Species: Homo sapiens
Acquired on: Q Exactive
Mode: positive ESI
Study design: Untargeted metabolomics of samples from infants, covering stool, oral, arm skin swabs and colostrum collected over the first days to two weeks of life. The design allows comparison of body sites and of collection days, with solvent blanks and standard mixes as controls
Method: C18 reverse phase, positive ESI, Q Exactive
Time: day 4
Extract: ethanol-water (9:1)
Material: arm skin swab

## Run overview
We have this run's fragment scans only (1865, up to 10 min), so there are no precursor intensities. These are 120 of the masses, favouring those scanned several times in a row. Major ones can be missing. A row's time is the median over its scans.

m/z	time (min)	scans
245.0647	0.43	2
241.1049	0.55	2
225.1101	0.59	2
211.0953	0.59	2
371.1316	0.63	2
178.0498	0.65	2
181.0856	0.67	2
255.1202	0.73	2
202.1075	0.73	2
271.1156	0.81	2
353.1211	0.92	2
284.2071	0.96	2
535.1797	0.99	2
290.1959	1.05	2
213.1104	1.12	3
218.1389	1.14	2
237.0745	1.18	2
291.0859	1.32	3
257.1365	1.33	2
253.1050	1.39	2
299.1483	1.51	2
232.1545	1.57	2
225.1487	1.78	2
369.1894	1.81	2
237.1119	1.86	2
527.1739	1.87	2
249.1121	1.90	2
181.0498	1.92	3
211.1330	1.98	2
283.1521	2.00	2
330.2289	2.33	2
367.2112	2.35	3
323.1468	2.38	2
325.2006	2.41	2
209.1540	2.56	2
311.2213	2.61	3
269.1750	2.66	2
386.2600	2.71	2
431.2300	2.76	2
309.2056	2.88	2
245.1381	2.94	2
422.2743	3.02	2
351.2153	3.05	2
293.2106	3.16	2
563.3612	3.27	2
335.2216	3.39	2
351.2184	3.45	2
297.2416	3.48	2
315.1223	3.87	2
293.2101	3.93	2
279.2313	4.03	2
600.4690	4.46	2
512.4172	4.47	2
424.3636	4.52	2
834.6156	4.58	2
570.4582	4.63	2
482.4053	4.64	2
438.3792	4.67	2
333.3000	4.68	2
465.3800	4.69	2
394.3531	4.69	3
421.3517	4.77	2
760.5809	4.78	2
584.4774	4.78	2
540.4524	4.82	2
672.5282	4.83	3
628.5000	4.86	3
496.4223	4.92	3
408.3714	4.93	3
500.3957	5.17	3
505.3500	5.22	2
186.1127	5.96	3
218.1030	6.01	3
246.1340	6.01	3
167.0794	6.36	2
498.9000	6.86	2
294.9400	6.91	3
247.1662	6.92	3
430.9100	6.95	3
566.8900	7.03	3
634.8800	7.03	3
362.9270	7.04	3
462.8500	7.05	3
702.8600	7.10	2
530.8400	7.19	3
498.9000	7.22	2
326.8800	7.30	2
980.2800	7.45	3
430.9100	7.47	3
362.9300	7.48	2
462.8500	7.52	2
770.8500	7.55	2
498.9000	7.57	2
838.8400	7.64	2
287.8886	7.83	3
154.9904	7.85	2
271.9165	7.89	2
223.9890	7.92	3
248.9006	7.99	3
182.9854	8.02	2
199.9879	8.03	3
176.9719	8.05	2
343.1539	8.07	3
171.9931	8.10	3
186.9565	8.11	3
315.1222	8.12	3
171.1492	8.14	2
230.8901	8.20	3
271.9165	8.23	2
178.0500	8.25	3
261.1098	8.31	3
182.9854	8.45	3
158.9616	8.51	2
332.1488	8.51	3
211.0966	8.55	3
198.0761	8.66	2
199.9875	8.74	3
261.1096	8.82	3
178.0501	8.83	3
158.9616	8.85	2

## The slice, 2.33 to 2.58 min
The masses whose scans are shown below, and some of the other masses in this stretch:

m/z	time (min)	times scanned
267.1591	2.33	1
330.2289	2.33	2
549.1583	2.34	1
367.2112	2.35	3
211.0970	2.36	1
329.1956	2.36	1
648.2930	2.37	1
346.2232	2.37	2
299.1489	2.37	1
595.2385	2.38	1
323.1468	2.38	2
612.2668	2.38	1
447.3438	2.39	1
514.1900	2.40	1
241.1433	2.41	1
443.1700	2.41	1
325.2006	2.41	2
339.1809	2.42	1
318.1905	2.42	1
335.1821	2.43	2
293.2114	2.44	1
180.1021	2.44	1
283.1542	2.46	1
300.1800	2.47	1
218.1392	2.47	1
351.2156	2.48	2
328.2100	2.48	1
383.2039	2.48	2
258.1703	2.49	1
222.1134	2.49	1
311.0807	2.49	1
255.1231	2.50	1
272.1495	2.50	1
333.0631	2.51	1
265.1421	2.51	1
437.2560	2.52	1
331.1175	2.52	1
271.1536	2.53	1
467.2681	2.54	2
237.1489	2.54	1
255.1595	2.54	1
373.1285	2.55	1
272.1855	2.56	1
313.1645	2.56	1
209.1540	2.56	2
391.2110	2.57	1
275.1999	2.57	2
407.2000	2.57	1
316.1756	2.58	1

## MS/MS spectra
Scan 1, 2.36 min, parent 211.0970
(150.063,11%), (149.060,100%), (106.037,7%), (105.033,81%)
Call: Tentatively 2-(2-Hydroxyethoxy)ethyl benzoate, O=C(OCCOCCO)c1ccccc1 or a related isomer (C11H14O4, [M+H]+). Class: Benzene and substituted derivatives.
Candidates for C11H14O4 [M+H]+, with the chance of each: 2-(2-Hydroxyethoxy)ethyl benzoate, O=C(OCCOCCO)c1ccccc1 (44%) | none of these (56%)
Peak assignments: 105.033 = C7H5O+ (loss of C4H10O3) | 149.060 = C9H9O2+ (loss of C2H6O2)

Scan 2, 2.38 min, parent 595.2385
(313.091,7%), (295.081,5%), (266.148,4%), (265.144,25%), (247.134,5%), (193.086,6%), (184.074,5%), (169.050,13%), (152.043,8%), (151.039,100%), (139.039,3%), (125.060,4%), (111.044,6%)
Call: Best ion formula, uncertain: C29H39O13+.
Peak assignments: 111.044 = C6H7O2+ | 151.039 = C8H7O3+ | 169.050 = C8H9O4+ | 193.086 = C11H13O3+ | 247.134 = C15H19O3+ | 265.144 = C15H21O4+ | 295.081 = C14H15O7+ | 313.091 = C14H17O8+

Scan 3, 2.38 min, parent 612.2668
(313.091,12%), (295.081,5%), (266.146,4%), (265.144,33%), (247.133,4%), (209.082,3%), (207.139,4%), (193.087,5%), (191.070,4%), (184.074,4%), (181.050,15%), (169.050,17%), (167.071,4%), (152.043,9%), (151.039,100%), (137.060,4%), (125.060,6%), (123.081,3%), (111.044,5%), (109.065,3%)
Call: Ion C29H42NO13+, likely [M+NH4]+ of C29H38O13; structure open.
Candidates for C29H38O13 [M+NH4]+, with the chance of each: COc1cc(C(=O)OCC2OC(OC3CC4(C)COC(C)(C3)C4(O)C=CC(C)=CC(=O)O)C(O)C(O)C2O)ccc1O (44%) | none of these (56%)
Peak assignments: 111.044 = C6H7O2+ | 125.060 = C7H9O2+ | 137.060 = C8H9O2+ | 151.039 = C8H7O3+ | 169.050 = C8H9O4+ | 181.050 = C9H9O4+ | 193.087 = C11H13O3+ | 207.139 = C13H19O2+ | 265.144 = C15H21O4+ | 295.081 = C14H15O7+ | 313.091 = C14H17O8+

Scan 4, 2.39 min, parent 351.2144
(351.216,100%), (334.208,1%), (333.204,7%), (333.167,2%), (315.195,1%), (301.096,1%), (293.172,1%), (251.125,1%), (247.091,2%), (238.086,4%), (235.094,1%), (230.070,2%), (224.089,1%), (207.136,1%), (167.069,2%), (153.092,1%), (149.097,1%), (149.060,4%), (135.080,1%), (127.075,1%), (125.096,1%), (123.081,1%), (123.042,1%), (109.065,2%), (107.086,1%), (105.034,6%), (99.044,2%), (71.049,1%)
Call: Best ion formula, uncertain: C18H32NaO5+.
Peak assignments: 71.049 = C4H7O+ | 99.044 = C5H7O2+ | 105.034 = C7H5O+ | 107.086 = C8H11+ | 109.065 = C7H9O+ | 123.042 = C5H8NaO2+ | 125.096 = C8H13O+ | 127.075 = C7H11O2+ | 135.080 = C9H11O+ | 149.060 = C9H9O2+ | 149.097 = C10H13O+ | 153.092 = C9H13O2+ (loss of C9H19NaO3) | 167.069 = C7H12NaO3+ (loss of C11H20O2) | 207.136 = C11H20NaO2+ (loss of C7H12O3) | 235.094 = C11H16NaO4+ (loss of C7H16O) | 251.125 = C12H20NaO4+ (loss of C6H12O) | 293.172 = C15H26NaO4+ (loss of C3H6O) | 333.204 = C18H30NaO4+ (loss of H2O) | 351.216 = C18H32NaO5+ (precursor)

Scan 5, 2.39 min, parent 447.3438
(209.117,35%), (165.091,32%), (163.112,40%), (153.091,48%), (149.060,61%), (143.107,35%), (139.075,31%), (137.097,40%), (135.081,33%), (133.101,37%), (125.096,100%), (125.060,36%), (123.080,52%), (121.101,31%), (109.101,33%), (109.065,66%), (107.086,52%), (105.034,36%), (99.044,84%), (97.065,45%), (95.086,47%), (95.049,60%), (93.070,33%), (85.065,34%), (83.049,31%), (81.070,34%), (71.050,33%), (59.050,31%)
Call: Candidate ion formulas, none certain: C23H47N2O6+ 0.50. Under C23H47N2O6+: fragment formulas: 209.117 C12H17O3+, 165.091 C10H13O2+, 163.112 C11H15O+, 153.091 C9H13O2+, 149.060 C9H9O2+, 143.107 C8H15O2+, 139.075 C8H11O2+, 137.097 C9H13O+, 135.081 C9H11O+, 133.101 C10H13+, 125.096 C8H13O+, 125.060 C7H9O2+, 121.101 C9H13+, 109.101 C8H13+, 109.065 C7H9O+, 107.086 C8H11+, 105.034 C7H5O+, 99.044 C5H7O2+, 97.065 C6H9O+, 95.086 C7H11+, 95.049 C6H7O+, 93.070 C7H9+, 85.065 C5H9O+, 83.049 C5H7O+, 81.070 C6H9+, 71.050 C4H7O+, 59.050 C3H7O+. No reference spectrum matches.

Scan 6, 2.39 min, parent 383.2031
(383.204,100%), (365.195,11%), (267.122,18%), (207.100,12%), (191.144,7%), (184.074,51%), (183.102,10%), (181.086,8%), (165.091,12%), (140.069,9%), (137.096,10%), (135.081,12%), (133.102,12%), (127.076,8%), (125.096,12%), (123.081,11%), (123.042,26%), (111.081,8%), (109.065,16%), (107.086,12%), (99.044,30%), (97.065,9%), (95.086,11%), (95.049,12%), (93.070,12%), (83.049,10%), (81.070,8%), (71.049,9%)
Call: Small ions: 133.102 C10H13+, 107.086 C8H11+, 95.086 C7H11+, 93.070 C7H9+, 81.070 C6H9+. Candidate ion formulas, none certain: C18H32NaO7+ 0.27. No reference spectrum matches.

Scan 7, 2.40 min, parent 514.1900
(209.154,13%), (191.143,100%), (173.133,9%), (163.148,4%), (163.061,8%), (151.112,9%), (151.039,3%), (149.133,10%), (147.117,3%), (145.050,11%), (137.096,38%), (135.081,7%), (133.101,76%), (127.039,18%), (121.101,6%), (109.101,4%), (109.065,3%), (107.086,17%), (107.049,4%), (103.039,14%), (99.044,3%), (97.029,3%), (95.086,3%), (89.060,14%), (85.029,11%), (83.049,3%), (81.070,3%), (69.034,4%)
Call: Tentatively COc1cc(C(=O)OCC2OC(Oc3cc(OC)c(OC)c(OC)c3)C(O)C(O)C2O)ccc1O or a related isomer (C23H28O12, [M+NH4]+). This scan alone may not settle the call.
Candidates for C23H28O12 [M+NH4]+, with the chance of each: COc1cc(C(=O)OCC2OC(Oc3cc(OC)c(OC)c(OC)c3)C(O)C(O)C2O)ccc1O (24%) | none of these (76%)
Peak assignments: 85.029 = C4H5O2+ | 89.060 = C4H9O2+ | 103.039 = C4H7O3+ | 107.086 = C8H11+ | 109.101 = C8H13+ | 121.101 = C9H13+ | 127.039 = C6H7O3+ | 133.101 = C10H13+ | 135.081 = C9H11O+ | 137.096 = C9H13O+ | 145.050 = C6H9O4+ | 149.133 = C11H17+ | 151.112 = C10H15O+ | 163.061 = C6H11O5+ | 163.148 = C12H19+ | 173.133 = C13H17+ | 191.143 = C13H19O+ | 209.154 = C13H21O2+

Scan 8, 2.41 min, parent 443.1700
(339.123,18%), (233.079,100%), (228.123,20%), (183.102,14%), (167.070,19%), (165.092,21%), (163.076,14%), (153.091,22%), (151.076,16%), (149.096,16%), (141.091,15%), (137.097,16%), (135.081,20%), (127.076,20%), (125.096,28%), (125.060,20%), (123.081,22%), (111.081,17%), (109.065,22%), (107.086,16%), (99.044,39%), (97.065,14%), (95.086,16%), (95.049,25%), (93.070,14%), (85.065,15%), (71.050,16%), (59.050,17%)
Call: Elutes with scan 1, and together they fit one molecule, C11H14O4, as [M+H]+ there and [2M+Na]+ here. So this ion is probably C22H28NaO8+.
Peak assignments: 59.050 = C3H7O+ | 71.050 = C4H7O+ | 85.065 = C5H9O+ | 93.070 = C7H9+ | 95.049 = C6H7O+ | 95.086 = C7H11+ | 97.065 = C6H9O+ | 99.044 = C5H7O2+ | 107.086 = C8H11+ | 109.065 = C7H9O+ | 111.081 = C7H11O+ | 125.060 = C7H9O2+ | 125.096 = C8H13O+ | 127.076 = C7H11O2+ | 135.081 = C9H11O+ | 137.097 = C9H13O+ | 141.091 = C8H13O2+ | 149.096 = C10H13O+ | 151.076 = C9H11O2+ | 153.091 = C9H13O2+ | 163.076 = C10H11O2+ | 165.092 = C10H13O2+ | 167.070 = C9H11O3+ | 183.102 = C10H15O3+ | 233.079 = C11H14NaO4+

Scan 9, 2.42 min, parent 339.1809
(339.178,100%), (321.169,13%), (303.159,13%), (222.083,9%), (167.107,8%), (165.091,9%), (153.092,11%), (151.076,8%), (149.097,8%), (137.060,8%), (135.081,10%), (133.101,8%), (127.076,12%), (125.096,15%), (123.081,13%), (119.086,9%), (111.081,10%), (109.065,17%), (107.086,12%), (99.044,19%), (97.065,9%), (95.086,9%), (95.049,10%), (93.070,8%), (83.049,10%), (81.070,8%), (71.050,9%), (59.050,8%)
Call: Ion formula C18H27O6+; adduct and structure open. This scan alone may not settle the call.
Peak assignments: 59.050 = C3H7O+ | 71.050 = C4H7O+ | 81.070 = C6H9+ | 83.049 = C5H7O+ | 93.070 = C7H9+ | 95.049 = C6H7O+ | 95.086 = C7H11+ | 97.065 = C6H9O+ | 99.044 = C5H7O2+ | 107.086 = C8H11+ | 109.065 = C7H9O+ | 111.081 = C7H11O+ | 119.086 = C9H11+ | 125.096 = C8H13O+ | 127.076 = C7H11O2+ | 133.101 = C10H13+ | 135.081 = C9H11O+ | 137.060 = C8H9O2+ | 149.097 = C10H13O+ (loss of C8H14O5) | 151.076 = C9H11O2+ (loss of C9H16O4) | 153.092 = C9H13O2+ (loss of C9H14O4) | 165.091 = C10H13O2+ (loss of C8H14O4) | 167.107 = C10H15O2+ (loss of C8H12O4) | 303.159 = C18H23O4+ (loss of 2 H2O) | 321.169 = C18H25O5+ (loss of H2O) | 339.178 = C18H27O6+ (precursor)

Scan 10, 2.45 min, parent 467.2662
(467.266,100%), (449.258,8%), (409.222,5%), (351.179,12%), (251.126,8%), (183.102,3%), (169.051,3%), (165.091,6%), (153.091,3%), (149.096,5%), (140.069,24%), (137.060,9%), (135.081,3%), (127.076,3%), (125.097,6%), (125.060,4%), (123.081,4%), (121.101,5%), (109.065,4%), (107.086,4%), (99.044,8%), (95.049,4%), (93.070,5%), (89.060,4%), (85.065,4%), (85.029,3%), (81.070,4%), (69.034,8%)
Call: Precursor loses H2O to 449.258. Small ions: 125.097 C8H13O+, 121.101 C9H13+, 107.086 C8H11+, 93.070 C7H9+, 89.060 C4H9O2+, 85.029 C4H5O2+, 81.070 C6H9+. Possible markers: 89.060 (polyethylene glycol unit). Formula: undetermined. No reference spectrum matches.

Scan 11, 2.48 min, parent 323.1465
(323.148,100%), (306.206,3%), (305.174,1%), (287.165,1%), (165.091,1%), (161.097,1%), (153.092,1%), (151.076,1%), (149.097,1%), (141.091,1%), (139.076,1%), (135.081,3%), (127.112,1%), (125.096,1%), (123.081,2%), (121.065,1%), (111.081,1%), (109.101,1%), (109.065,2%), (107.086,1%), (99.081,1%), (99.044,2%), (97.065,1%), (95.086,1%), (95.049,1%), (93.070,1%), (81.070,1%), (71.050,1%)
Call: Ion formula C15H24NaO6+; adduct and structure open. This ion alone may not settle the call.
Peak assignments: 71.050 = C4H7O+ | 81.070 = C6H9+ | 93.070 = C7H9+ | 95.049 = C6H7O+ | 95.086 = C7H11+ | 97.065 = C6H9O+ | 99.044 = C5H7O2+ | 99.081 = C6H11O+ | 107.086 = C8H11+ | 109.065 = C7H9O+ | 109.101 = C8H13+ | 111.081 = C7H11O+ | 121.065 = C8H9O+ | 125.096 = C8H13O+ (loss of C7H11NaO5) | 127.112 = C8H15O+ (loss of C7H9NaO5) | 135.081 = C9H11O+ (loss of C6H13NaO5) | 139.076 = C8H11O2+ (loss of C7H13NaO4) | 141.091 = C8H13O2+ (loss of C7H11NaO4) | 149.097 = C10H13O+ (loss of C5H11NaO5) | 151.076 = C9H11O2+ (loss of C6H13NaO4) | 153.092 = C9H13O2+ (loss of C6H11NaO4) | 161.097 = C11H13O+ | 165.091 = C10H13O2+ (loss of C5H11NaO4) | 323.148 = C15H24NaO6+ (precursor)

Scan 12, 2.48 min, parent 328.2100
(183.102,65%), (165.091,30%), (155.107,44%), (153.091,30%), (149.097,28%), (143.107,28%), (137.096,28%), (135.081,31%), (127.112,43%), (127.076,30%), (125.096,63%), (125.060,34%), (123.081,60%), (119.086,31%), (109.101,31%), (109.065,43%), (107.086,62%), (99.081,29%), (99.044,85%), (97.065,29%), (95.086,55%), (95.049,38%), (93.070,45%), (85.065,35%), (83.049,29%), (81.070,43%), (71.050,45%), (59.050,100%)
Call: Small ions: 119.086 C9H11+, 109.101 C8H13+, 107.086 C8H11+, 95.086 C7H11+, 93.070 C7H9+, 81.070 C6H9+, 59.050 C3H7O+. Candidate ion formulas, none certain: C17H30NO5+ 0.36. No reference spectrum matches.

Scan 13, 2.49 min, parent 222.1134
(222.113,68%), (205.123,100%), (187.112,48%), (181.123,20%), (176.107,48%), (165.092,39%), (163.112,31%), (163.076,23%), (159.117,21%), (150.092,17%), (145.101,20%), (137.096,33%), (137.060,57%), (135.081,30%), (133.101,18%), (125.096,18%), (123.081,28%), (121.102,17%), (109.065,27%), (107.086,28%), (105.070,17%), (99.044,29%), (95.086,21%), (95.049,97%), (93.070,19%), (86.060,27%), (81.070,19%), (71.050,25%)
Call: Ion C12H16NO3+, likely [M+H]+ of C12H15NO3; structure open.
Candidates for C12H15NO3 [M+H]+, with the chance of each: Metaxalone, Cc1cc(C)cc(OCC2CN=C(O)O2)c1 (6%) | Uncinine, CC(C)=C1C=C(CN2CCCC2=O)C(=O)O1 (5%) | none of these (89%)
Peak assignments: 71.050 = C4H7O+ (loss of C8H9NO2) | 81.070 = C6H9+ (loss of C6H7NO3) | 86.060 = C4H8NO+ (loss of C8H8O2) | 93.070 = C7H9+ (loss of C5H7NO3) | 95.049 = C6H7O+ (loss of C6H9NO2) | 95.086 = C7H11+ (loss of C5H5NO3) | 99.044 = C5H7O2+ (loss of C7H9NO) | 105.070 = C8H9+ (loss of C4H7NO3) | 107.086 = C8H11+ (loss of C4H5NO3) | 109.065 = C7H9O+ (loss of C5H7NO2) | 121.102 = C9H13+ (loss of C3H3NO3) | 125.096 = C8H13O+ (loss of C4H3NO2) | 133.101 = C10H13+ (loss of C2H3NO3) | 135.081 = C9H11O+ (loss of C3H5NO2) | 137.060 = C8H9O2+ (loss of C4H7NO) | 137.096 = C9H13O+ (loss of C3H3NO2) | 145.101 = C11H13+ (loss of CH3NO3) | 150.092 = C9H12NO+ (loss of C3H4O2) | 163.076 = C10H11O2+ (loss of C2H5NO) | 163.112 = C11H15O+ (loss of CHNO2) | 165.092 = C10H13O2+ (loss of C2H3NO) | 176.107 = C11H14NO+ (loss of CH2O2) | 222.113 = C12H16NO3+ (precursor)

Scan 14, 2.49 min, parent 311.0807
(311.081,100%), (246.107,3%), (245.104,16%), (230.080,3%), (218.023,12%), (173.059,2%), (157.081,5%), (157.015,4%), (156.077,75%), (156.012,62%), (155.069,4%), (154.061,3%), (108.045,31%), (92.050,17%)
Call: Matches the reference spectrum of Sulfadimethoxine. Formula C12H14N4O4S, ion [M+H]+, structure COc1cc(NS(=O)(=O)c2ccc(N)cc2)nc(OC)n1. Could also be Sulfadoxine (COc1ncnc(NS(=O)(=O)c2ccc(N)cc2)c1OC).
Peak assignments: 92.050 = C6H6N+ | 108.045 = C6H6NO+ | 154.061 = C6H8N3O2+ (loss of C6H7NO2S) | 156.012 = C6H6NO2S+ (loss of C6H9N3O2) | 156.077 = C6H10N3O2+ (loss of C6H5NO2S) | 218.023 = C6H8N3O4S+ (loss of C6H7N) | 245.104 = C12H13N4O2+ (loss of H2O2S) | 311.081 = C12H15N4O4S+ (precursor)

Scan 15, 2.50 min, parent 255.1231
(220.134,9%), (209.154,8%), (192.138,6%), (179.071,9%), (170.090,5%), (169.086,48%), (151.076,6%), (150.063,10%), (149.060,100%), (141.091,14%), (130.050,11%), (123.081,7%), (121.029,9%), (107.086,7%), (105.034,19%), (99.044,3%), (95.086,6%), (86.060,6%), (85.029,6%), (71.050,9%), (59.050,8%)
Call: Tentatively 2-[2-(2-hydroxyethoxy)ethoxy]ethyl benzoate, O=C(OCCOCCOCCO)c1ccccc1 (C13H18O5, [M+H]+). Class: Benzene and substituted derivatives.
Candidates for C13H18O5 [M+H]+, with the chance of each: 2-[2-(2-hydroxyethoxy)ethoxy]ethyl benzoate, O=C(OCCOCCOCCO)c1ccccc1 (59%) | none of these (41%)
Peak assignments: 59.050 = C3H7O+ (loss of C10H12O4) | 71.050 = C4H7O+ (loss of C9H12O4) | 85.029 = C4H5O2+ (loss of C9H14O3) | 95.086 = C7H11+ (loss of C6H8O5) | 105.034 = C7H5O+ (loss of C6H14O4) | 107.086 = C8H11+ (loss of C5H8O5) | 121.029 = C7H5O2+ (loss of C6H14O3) | 141.091 = C8H13O2+ (loss of C5H6O3) | 149.060 = C9H9O2+ (loss of C4H10O3) | 151.076 = C9H11O2+ (loss of C4H8O3) | 169.086 = C9H13O3+ (loss of C4H6O2) | 179.071 = C10H11O3+ (loss of C3H8O2)

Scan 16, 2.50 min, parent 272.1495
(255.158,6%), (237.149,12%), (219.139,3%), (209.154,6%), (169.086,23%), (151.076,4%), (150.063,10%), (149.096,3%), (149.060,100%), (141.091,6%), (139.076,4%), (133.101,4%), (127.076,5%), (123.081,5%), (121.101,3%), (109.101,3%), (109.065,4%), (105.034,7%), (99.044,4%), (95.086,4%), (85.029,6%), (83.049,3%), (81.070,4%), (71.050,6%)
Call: Comes out with scan 15, and together they fit one molecule, C13H18O5, as [M+H]+ there and [M+NH4]+ here. Tentatively 2-[2-(2-hydroxyethoxy)ethoxy]ethyl benzoate, O=C(OCCOCCOCCO)c1ccccc1 (C13H18O5, [M+NH4]+). Class: Benzene and substituted derivatives.
Candidates for C13H18O5 [M+NH4]+, with the chance of each: 2-[2-(2-hydroxyethoxy)ethoxy]ethyl benzoate, O=C(OCCOCCOCCO)c1ccccc1 (57%) | none of these (43%)
Peak assignments: 71.050 = C4H7O+ | 85.029 = C4H5O2+ (loss of C9H17NO3) | 95.086 = C7H11+ (loss of C6H11NO5) | 105.034 = C7H5O+ | 127.076 = C7H11O2+ (loss of C6H11NO3) | 133.101 = C10H13+ (loss of C3H9NO5) | 141.091 = C8H13O2+ (loss of C5H9NO3) | 149.060 = C9H9O2+ | 169.086 = C9H13O3+ (loss of C4H9NO2)

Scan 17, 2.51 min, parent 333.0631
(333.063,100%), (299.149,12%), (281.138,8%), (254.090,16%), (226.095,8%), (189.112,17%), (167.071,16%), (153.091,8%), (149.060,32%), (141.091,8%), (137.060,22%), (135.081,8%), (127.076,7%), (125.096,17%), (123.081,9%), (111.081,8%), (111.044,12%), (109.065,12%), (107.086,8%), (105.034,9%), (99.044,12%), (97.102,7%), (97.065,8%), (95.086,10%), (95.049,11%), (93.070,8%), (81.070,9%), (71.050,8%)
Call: Comes out with scan 14, and the two masses fit one molecule, C12H14N4O4S, as [M+H]+ there and [M+Na]+ here. Tentatively Sulfadimethoxine, COc1cc(NS(=O)(=O)c2ccc(N)cc2)nc(OC)n1 (C12H14N4O4S, [M+Na]+). Class: Benzene and substituted derivatives. This ion alone may not settle the call.
Peak assignments: 71.050 = C4H7O+ | 81.070 = C6H9+ | 93.070 = C7H9+ | 95.049 = C6H7O+ | 95.086 = C7H11+ | 97.065 = C6H9O+ | 99.044 = C5H7O2+ | 105.034 = C7H5O+ | 107.086 = C8H11+ | 109.065 = C7H9O+ | 111.044 = C6H7O2+ | 111.081 = C7H11O+ | 125.096 = C8H13O+ | 127.076 = C7H11O2+ | 135.081 = C9H11O+ (loss of C3H3N4NaO3S) | 137.060 = C8H9O2+ (loss of C4H5N4NaO2S) | 141.091 = C8H13O2+ (loss of C4HN4NaO2S) | 149.060 = C9H9O2+ (loss of C3H5N4NaO2S) | 153.091 = C9H13O2+ (loss of C3HN4NaO2S) | 167.071 = C9H11O3+ (loss of C3H3N4NaOS) | 226.095 = C11H13N3NaO+ (loss of CHNO3S) | 254.090 = C12H13N3NaO2+ (loss of HNO2S) | 333.063 = C12H14N4NaO4S+ (precursor)

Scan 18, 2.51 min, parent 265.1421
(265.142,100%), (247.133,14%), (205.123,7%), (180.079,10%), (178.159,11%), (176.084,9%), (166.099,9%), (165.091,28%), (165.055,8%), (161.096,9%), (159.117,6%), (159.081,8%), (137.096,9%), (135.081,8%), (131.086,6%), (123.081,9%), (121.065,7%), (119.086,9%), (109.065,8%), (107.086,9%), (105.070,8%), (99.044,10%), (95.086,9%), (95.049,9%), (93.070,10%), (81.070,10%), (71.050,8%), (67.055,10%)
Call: Small ions: 159.117 C12H15+, 131.086 C10H11+, 119.086 C9H11+, 107.086 C8H11+, 105.070 C8H9+, 95.086 C7H11+, 93.070 C7H9+, 81.070 C6H9+, 67.055 C5H7+. Formula: undetermined. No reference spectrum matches.

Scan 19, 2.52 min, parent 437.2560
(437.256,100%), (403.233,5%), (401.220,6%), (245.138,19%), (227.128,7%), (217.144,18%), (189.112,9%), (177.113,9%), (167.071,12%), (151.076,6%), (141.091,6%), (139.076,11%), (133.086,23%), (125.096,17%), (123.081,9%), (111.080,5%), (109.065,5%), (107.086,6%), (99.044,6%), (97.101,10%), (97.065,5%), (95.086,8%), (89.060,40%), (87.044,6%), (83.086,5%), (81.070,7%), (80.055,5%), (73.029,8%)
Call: Small ions: 107.086 C8H11+, 97.101 C7H13+, 95.086 C7H11+, 89.060 C4H9O2+, 87.044 C4H7O2+, 83.086 C6H11+, 81.070 C6H9+, 73.029 C3H5O2+. Possible markers: 89.060 (polyethylene glycol unit). Candidate ion formulas, none certain: C24H37O7+ 0.17. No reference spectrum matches.

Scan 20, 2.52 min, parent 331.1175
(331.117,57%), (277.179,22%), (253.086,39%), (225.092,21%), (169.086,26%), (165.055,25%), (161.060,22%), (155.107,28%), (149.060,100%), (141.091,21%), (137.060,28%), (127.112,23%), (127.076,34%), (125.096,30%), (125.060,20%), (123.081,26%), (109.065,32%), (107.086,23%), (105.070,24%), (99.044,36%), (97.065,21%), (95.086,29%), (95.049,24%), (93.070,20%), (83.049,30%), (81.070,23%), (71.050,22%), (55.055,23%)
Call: Best ion formula, uncertain: C18H19O6+.
Peak assignments: 55.055 = C4H7+ | 71.050 = C4H7O+ | 81.070 = C6H9+ | 83.049 = C5H7O+ | 93.070 = C7H9+ | 95.049 = C6H7O+ | 95.086 = C7H11+ | 97.065 = C6H9O+ | 99.044 = C5H7O2+ | 105.070 = C8H9+ | 107.086 = C8H11+ | 109.065 = C7H9O+ | 125.060 = C7H9O2+ | 125.096 = C8H13O+ | 127.076 = C7H11O2+ | 137.060 = C8H9O2+ (loss of C10H10O4) | 141.091 = C8H13O2+ (loss of C10H6O4) | 149.060 = C9H9O2+ (loss of C9H10O4) | 161.060 = C10H9O2+ (loss of C8H10O4) | 165.055 = C9H9O3+ (loss of C9H10O3) | 169.086 = C9H13O3+ (loss of C9H6O3) | 225.092 = C15H13O2+ (loss of C3H6O4) | 253.086 = C16H13O3+ (loss of C2H6O3) | 331.117 = C18H19O6+ (precursor)

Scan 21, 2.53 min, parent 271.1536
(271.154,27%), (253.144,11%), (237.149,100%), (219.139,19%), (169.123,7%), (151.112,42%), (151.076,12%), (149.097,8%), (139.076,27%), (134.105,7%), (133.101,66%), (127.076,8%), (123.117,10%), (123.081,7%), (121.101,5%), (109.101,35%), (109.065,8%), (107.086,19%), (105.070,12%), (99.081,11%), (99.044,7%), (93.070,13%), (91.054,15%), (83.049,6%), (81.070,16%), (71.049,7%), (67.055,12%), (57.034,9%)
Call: Best ion formula, uncertain: C14H23O5+. This scan alone may not settle the call.
Peak assignments: 57.034 = C3H5O+ | 67.055 = C5H7+ | 71.049 = C4H7O+ | 81.070 = C6H9+ (loss of C8H14O5) | 83.049 = C5H7O+ (loss of C9H16O4) | 91.054 = C7H7+ (loss of C7H16O5) | 93.070 = C7H9+ (loss of C7H14O5) | 99.044 = C5H7O2+ (loss of C9H16O3) | 99.081 = C6H11O+ (loss of C8H12O4) | 105.070 = C8H9+ (loss of C6H14O5) | 107.086 = C8H11+ (loss of C6H12O5) | 109.065 = C7H9O+ (loss of C7H14O4) | 109.101 = C8H13+ (loss of C6H10O5) | 121.101 = C9H13+ (loss of C5H10O5) | 123.117 = C9H15+ (loss of C5H8O5) | 127.076 = C7H11O2+ (loss of C7H12O3) | 133.101 = C10H13+ (loss of C4H10O5) | 139.076 = C8H11O2+ (loss of C6H12O3) | 149.097 = C10H13O+ (loss of C4H10O4) | 151.076 = C9H11O2+ (loss of C5H12O3) | 151.112 = C10H15O+ (loss of C4H8O4) | 169.123 = C10H17O2+ (loss of C4H6O3) | 253.144 = C14H21O4+ (loss of H2O) | 271.154 = C14H23O5+ (precursor)

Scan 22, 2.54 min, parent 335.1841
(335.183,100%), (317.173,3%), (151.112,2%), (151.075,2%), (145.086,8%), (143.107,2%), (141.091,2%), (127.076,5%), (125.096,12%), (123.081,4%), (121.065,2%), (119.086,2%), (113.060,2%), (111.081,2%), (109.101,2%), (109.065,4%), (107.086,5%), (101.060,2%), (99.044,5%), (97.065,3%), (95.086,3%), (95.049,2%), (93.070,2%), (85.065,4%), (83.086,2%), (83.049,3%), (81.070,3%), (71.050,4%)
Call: Ion C17H28NaO5+, likely [M+Na]+ of C17H28O5; structure open. This scan alone may not settle the call.
Peak assignments: 71.050 = C4H7O+ | 81.070 = C6H9+ | 83.049 = C5H7O+ | 83.086 = C6H11+ | 85.065 = C5H9O+ | 93.070 = C7H9+ | 95.049 = C6H7O+ | 95.086 = C7H11+ | 97.065 = C6H9O+ | 99.044 = C5H7O2+ | 101.060 = C5H9O2+ | 107.086 = C8H11+ | 109.065 = C7H9O+ | 109.101 = C8H13+ | 111.081 = C7H11O+ | 113.060 = C6H9O2+ | 119.086 = C9H11+ | 121.065 = C8H9O+ | 125.096 = C8H13O+ | 127.076 = C7H11O2+ | 141.091 = C8H13O2+ (loss of C9H15NaO3) | 143.107 = C8H15O2+ (loss of C9H13NaO3) | 145.086 = C7H13O3+ (loss of C10H15NaO2) | 151.075 = C9H11O2+ (loss of C8H17NaO3) | 151.112 = C10H15O+ (loss of C7H13NaO4) | 317.173 = C17H26NaO4+ (loss of H2O) | 335.183 = C17H28NaO5+ (precursor)

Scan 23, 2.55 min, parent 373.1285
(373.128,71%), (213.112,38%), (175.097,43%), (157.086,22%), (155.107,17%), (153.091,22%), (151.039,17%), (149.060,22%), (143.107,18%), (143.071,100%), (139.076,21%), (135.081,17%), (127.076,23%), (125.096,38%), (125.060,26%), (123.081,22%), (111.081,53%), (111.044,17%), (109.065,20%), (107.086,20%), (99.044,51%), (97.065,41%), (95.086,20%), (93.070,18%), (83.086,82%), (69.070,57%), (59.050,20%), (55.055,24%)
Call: Candidate ion formulas, none certain: C20H21O7+ 0.73. Under C20H21O7+: assigned product ions: 175.097 C8H15O4+, 157.086 C8H13O3+, 155.107 C9H15O2+, 153.091 C9H13O2+, 151.039 C8H7O3+, 149.060 C9H9O2+, 143.107 C8H15O2+, 143.071 C7H11O3+, 139.076 C8H11O2+, 135.081 C9H11O+, 127.076 C7H11O2+, 125.096 C8H13O+, 125.060 C7H9O2+, 111.081 C7H11O+, 111.044 C6H7O2+, 109.065 C7H9O+, 107.086 C8H11+, 99.044 C5H7O2+, 97.065 C6H9O+, 95.086 C7H11+, 93.070 C7H9+, 83.086 C6H11+, 69.070 C5H9+, 59.050 C3H7O+, 55.055 C4H7+. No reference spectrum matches.

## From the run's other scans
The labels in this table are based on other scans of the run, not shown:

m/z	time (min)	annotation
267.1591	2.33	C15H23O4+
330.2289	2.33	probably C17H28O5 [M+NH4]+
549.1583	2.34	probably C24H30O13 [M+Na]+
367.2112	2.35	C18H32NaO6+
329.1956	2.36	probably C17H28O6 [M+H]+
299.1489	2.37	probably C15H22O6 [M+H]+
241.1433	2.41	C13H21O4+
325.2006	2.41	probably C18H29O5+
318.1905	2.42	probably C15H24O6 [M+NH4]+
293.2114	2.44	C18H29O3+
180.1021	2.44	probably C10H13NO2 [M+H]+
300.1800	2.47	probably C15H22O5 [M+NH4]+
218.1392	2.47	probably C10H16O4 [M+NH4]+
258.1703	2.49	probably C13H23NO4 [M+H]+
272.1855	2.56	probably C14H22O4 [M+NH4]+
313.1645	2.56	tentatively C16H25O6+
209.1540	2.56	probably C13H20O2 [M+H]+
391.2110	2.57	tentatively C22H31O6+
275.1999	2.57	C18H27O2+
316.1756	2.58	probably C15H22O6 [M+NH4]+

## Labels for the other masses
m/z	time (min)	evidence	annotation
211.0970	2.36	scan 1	tentatively 2-(2-Hydroxyethoxy)ethyl benzoate or an isomer, C11H14O4 [M+H]+, usually a lab contaminant
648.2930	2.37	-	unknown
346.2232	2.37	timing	probably [M+NH4]+ of the molecule that gives 329.1956 (C17H28O6)
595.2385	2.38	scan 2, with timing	probably [M+H]+ of the molecule that gives 612.2668 (C29H38O13)
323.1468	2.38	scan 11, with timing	probably [M+Na]+ of the molecule that gives 318.1905 (C15H24O6)
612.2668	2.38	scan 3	probably C29H38O13 [M+NH4]+
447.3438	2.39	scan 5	unknown
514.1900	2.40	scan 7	tentatively COc1cc(C(=O)OCC2OC(Oc3cc(OC)c(OC)c(OC)c3)C(O)C(O)C2O)ccc1O or an isomer, C23H28O12 [M+NH4]+
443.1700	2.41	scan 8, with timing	probably [2M+Na]+ of the molecule that gives 211.0970 (tentatively 2-(2-Hydroxyethoxy)ethyl benzoate or an isomer), usually a lab contaminant
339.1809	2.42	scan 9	probably C18H27O6+
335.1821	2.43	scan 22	probably C17H28O5 [M+Na]+
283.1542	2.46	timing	probably [M+H-H2O]+ of the molecule that gives 318.1905 (C15H24O6)
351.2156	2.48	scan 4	tentatively C18H32NaO5+
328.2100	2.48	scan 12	unknown
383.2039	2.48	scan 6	unknown
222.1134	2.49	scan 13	probably C12H15NO3 [M+H]+
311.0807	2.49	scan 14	putatively Sulfadimethoxine or an isomer, C12H14N4O4S [M+H]+, often an added standard
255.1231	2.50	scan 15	tentatively 2-[2-(2-hydroxyethoxy)ethoxy]ethyl benzoate, C13H18O5 [M+H]+, usually a lab contaminant
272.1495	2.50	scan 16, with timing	probably [M+NH4]+ of the molecule that gives 255.1231 (tentatively 2-[2-(2-hydroxyethoxy)ethoxy]ethyl benzoate), usually a lab contaminant
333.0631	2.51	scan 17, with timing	probably [M+Na]+ of the molecule that gives 311.0807 (putatively Sulfadimethoxine or an isomer), often an added standard
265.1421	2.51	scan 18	unknown
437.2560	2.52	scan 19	unknown
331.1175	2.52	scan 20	tentatively C18H19O6+
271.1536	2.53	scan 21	tentatively C14H23O5+
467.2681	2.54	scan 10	unknown
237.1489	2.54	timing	probably [M+H-H2O]+ of the molecule that gives 272.1855 (C14H22O4)
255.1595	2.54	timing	probably [M+H]+ of the molecule that gives 272.1855 (C14H22O4)
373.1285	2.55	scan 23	unknown
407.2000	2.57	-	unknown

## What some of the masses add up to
- At 2.36 min, 2 masses probably come from one molecule, tentatively 2-(2-Hydroxyethoxy)ethyl benzoate or an isomer (C11H14O4), usually a lab contaminant: 211.0970 [M+H]+ and 443.1700 [2M+Na]+.
- At 2.36 min, 2 masses probably come from one molecule, C17H28O6: 329.1956 [M+H]+ and 346.2232 [M+NH4]+.
- At 2.38 min, 2 masses probably come from one molecule, C29H38O13: 612.2668 [M+NH4]+ and 595.2385 [M+H]+.
- At 2.42 min, 3 masses probably come from one molecule, C15H24O6: 318.1905 [M+NH4]+, 323.1468 [M+Na]+ and 283.1542 [M+H-H2O]+.
- At 2.49 min, 2 masses probably come from one molecule, putatively Sulfadimethoxine or an isomer (C12H14N4O4S), often an added standard: 311.0807 [M+H]+ and 333.0631 [M+Na]+.
- At 2.50 min, 2 masses probably come from one molecule, tentatively 2-[2-(2-hydroxyethoxy)ethoxy]ethyl benzoate (C13H18O5), usually a lab contaminant: 255.1231 [M+H]+ and 272.1495 [M+NH4]+.
- At 2.56 min, 3 masses probably come from one molecule, C14H22O4: 272.1855 [M+NH4]+, 255.1595 [M+H]+ and 237.1489 [M+H-H2O]+.